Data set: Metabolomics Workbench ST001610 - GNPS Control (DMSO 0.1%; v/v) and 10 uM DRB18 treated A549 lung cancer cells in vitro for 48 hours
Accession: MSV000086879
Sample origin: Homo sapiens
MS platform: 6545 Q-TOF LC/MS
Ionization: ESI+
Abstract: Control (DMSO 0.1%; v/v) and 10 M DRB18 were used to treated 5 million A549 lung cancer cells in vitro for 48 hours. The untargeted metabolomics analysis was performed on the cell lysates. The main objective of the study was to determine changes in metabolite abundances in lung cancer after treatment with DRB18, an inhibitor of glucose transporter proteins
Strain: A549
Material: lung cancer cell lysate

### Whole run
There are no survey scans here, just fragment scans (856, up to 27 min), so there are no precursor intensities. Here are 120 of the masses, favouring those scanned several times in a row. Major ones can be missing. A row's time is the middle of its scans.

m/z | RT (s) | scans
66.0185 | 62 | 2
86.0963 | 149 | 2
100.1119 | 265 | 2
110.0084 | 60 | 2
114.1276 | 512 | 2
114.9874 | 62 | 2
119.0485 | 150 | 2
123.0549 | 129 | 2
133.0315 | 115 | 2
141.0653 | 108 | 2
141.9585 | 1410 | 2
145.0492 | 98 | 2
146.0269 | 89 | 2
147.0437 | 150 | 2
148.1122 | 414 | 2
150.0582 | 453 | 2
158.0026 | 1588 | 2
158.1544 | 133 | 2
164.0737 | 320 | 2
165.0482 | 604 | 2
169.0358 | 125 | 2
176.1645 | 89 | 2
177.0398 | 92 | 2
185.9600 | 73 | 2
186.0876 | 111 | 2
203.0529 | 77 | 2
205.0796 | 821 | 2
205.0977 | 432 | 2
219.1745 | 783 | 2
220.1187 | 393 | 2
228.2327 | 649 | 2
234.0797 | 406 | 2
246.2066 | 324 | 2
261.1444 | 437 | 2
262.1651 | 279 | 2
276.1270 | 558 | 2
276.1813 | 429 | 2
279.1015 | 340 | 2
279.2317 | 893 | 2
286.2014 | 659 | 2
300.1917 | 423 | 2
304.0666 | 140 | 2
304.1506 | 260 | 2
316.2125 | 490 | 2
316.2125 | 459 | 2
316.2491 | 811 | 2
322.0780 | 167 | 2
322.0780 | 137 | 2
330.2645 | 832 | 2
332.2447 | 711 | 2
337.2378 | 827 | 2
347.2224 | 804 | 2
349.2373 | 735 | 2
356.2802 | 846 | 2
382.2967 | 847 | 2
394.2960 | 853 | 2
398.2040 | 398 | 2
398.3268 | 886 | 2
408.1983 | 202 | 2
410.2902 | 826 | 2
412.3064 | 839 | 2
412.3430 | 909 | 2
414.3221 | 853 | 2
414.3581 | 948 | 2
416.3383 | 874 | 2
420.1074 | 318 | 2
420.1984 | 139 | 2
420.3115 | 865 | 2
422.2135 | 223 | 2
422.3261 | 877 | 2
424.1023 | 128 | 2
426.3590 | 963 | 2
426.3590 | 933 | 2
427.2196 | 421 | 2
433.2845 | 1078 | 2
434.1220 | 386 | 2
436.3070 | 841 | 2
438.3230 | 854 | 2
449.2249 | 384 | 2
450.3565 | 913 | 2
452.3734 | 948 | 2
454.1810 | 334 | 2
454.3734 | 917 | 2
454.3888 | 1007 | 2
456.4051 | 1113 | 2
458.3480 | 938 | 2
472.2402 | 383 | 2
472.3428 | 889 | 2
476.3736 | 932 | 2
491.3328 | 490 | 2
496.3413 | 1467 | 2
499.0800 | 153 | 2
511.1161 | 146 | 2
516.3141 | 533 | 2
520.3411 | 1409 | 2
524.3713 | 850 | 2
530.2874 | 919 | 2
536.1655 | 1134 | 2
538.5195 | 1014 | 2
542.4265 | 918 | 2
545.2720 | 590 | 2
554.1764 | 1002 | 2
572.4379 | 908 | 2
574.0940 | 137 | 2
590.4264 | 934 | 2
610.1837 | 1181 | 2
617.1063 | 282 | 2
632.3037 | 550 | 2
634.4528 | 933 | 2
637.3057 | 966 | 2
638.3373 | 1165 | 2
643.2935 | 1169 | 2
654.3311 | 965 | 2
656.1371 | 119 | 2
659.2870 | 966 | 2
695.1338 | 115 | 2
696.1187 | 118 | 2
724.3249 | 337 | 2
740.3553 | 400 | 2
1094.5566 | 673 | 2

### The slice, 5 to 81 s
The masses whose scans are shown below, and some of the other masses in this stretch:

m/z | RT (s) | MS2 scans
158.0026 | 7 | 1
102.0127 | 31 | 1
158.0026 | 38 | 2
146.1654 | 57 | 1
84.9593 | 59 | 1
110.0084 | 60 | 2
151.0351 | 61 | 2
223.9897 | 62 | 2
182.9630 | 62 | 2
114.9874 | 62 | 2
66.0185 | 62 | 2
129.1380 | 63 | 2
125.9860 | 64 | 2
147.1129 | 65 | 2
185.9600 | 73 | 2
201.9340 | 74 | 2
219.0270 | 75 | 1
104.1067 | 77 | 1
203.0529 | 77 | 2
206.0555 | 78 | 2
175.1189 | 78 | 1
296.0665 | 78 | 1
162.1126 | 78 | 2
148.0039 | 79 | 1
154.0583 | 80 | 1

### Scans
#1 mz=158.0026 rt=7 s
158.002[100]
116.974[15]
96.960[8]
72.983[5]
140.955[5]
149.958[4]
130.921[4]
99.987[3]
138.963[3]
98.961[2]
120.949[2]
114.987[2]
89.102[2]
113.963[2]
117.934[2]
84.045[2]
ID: Reads as inorganic or metal-containing ion.

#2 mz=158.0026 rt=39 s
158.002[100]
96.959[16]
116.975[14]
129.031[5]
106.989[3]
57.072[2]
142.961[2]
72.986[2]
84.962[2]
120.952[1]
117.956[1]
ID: Reads as inorganic or metal-containing ion.

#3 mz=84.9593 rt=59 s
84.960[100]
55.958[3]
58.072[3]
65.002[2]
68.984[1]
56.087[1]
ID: Reads as inorganic or metal-containing ion. A better scan would help confirm this.

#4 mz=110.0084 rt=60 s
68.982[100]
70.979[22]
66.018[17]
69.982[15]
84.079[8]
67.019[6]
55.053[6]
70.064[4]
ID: Reads as inorganic or metal-containing ion.

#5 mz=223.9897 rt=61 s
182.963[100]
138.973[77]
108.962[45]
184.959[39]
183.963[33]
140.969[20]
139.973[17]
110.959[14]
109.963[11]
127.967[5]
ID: Reads as inorganic or metal-containing ion.

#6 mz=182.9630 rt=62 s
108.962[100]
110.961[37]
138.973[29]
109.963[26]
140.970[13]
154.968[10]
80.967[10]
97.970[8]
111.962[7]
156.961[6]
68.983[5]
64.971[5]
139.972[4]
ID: Reads as inorganic or metal-containing ion.

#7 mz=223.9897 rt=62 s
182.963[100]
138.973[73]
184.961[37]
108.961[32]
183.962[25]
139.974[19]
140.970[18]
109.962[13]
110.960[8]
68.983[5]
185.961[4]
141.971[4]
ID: Reads as inorganic or metal-containing ion.

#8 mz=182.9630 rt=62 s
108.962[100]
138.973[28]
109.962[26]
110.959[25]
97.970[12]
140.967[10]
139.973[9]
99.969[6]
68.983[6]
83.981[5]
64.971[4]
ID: Reads as inorganic or metal-containing ion.

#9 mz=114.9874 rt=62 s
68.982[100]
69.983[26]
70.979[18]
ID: Reads as inorganic or metal-containing ion.

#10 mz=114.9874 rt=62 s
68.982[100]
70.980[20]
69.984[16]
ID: Reads as inorganic or metal-containing ion.

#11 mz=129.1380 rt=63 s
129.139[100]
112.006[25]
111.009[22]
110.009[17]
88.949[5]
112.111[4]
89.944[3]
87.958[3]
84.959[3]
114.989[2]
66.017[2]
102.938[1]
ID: Ion formula probably C7H17N2+.

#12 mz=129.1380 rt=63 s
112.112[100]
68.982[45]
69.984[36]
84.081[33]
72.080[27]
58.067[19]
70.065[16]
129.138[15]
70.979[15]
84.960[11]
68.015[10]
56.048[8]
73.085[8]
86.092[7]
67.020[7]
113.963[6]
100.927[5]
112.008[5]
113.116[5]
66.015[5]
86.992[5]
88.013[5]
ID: Ion formula probably C7H17N2+. Another ion of the same compound would help confirm this.
Fragment ions:
  70.065 = C4H8N+
  72.080 = C4H10N+
  84.081 = C5H10N+
  112.112 = C7H14N+
  129.138 = precursor

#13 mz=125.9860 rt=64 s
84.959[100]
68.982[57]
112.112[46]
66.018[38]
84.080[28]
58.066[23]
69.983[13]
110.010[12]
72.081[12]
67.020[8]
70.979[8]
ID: No formula scored well. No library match.

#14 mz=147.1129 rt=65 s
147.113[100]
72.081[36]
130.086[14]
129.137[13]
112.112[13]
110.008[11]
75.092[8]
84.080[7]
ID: The ion is C6H15N2O2+.
Fragment ions:
  72.081 = C4H10N+
  75.092 = C3H11N2+
  84.080 = C5H10N+
  130.086 = C6H12NO2+
  147.113 = precursor

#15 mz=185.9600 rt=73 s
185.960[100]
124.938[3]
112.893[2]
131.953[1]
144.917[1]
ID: Reads as inorganic or metal-containing ion.

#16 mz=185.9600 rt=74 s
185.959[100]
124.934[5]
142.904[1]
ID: Reads as inorganic or metal-containing ion. A better scan would help confirm this.

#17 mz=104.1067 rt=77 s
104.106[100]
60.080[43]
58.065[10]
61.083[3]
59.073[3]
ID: [M]+ of C5H14NO: Choline, C[N+](C)(C)CCO. Class: Organonitrogen compounds.
Ranked candidates for C5H14NO [M]+:
  Choline, C[N+](C)(C)CCO, p=93%
  other, p=7%
Fragment ions:
  58.065 = C3H8N+ dimethyliminium
  60.080 = C3H10N+ protonated trimethylamine
  104.106 = precursor

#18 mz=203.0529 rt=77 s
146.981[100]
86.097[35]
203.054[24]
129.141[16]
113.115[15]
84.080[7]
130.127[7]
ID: No formula scored well. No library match.

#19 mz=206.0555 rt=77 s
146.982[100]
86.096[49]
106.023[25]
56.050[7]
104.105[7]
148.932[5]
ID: [M+Na]+ of C5H14NO4P; best candidate, uncertain: Phosphocholine, C[N+](C)(C)CCOP(=O)([O-])O.
Ranked candidates for C5H14NO4P [M+Na]+:
  Phosphocholine, C[N+](C)(C)CCOP(=O)([O-])O, p=57%
  other, p=43%
Fragment ions:
  56.050 = C3H6N+
  86.096 = C5H12N+
  146.982 = C2H5NaO4P+

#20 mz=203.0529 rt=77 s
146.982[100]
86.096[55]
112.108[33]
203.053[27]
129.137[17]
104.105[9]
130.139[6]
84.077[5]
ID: No formula scored well. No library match.

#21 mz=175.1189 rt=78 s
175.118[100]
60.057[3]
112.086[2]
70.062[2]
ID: [M+H]+ of C6H14N4O2; probably Arginine, NC(N)=NCCCC(N)C(=O)O or a near isomer.
Ranked candidates for C6H14N4O2 [M+H]+:
  Arginine, NC(N)=NCCCC(N)C(=O)O, p=44%
  5-(diaminomethylideneamino)-2-hydroxypentanamide, N=C(N)NCCCC(O)C(N)=O (in silico), p=3%
  other, p=53%
Fragment ions:
  112.086 = C5H10N3+
  175.118 = precursor

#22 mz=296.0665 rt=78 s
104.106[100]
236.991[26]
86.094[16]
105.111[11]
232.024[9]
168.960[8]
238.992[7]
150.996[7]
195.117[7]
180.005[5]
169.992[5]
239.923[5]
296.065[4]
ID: [M+K]+ of C8H20NO6P, probably Glycero-3-phosphocholine, C[N+](C)(C)CCOP(=O)([O-])OCC(O)CO. Class: Glycerophospholipids. A better scan would help confirm this.
Ranked candidates for C8H20NO6P [M+K]+:
  Glycero-3-phosphocholine, C[N+](C)(C)CCOP(=O)([O-])OCC(O)CO, p=89%
  other, p=11%
Fragment ions:
  104.106 = C5H14NO+ choline
  180.005 = C6H7KNO3+
  236.991 = C5H11KO6P+
  296.065 = precursor

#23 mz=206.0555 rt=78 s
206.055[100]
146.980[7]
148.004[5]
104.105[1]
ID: Ion formula probably C5H14NNaO4P+.

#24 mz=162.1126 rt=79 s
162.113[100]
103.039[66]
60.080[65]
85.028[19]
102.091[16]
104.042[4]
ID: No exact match. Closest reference: 5-Aminovaleric acid betaine, C[N+](C)(C)CCCCC(=O)[O-] ([M+H]+ 160.1332), shifted by +1.9793 (+O -CH2). Likely C7H15NO3, observed as [M+H]+.
Fragment ions:
  60.080 = C3H10N+
  85.028 = C4H5O2+
  103.039 = C4H7O3+
  162.113 = precursor

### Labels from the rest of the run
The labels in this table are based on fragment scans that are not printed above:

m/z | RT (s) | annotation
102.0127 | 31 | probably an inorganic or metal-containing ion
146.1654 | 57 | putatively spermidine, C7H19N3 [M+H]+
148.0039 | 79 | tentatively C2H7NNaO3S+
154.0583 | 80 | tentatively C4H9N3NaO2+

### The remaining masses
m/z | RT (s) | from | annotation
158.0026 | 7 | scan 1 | probably an inorganic or metal-containing ion
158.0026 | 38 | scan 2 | probably an inorganic or metal-containing ion
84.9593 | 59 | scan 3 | probably an inorganic or metal-containing ion
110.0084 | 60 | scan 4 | probably an inorganic or metal-containing ion
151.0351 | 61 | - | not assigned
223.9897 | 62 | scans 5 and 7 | probably an inorganic or metal-containing ion
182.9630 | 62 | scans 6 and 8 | probably an inorganic or metal-containing ion
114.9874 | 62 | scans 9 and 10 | probably an inorganic or metal-containing ion
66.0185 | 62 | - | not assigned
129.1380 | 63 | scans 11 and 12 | tentatively C7H17N2+
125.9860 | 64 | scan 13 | not assigned
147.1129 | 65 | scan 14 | C6H15N2O2+
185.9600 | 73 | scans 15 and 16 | probably an inorganic or metal-containing ion
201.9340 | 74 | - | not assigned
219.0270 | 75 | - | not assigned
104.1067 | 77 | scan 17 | Choline, C5H14NO [M]+
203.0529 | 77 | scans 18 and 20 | not assigned
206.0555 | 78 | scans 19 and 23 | tentatively Phosphocholine, C5H14NO4P [M+Na]+
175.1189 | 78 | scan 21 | likely Arginine or an isomer, C6H14N4O2 [M+H]+
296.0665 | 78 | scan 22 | likely Glycero-3-phosphocholine, C8H20NO6P [M+K]+
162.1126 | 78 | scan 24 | probably C7H15NO3 [M+H]+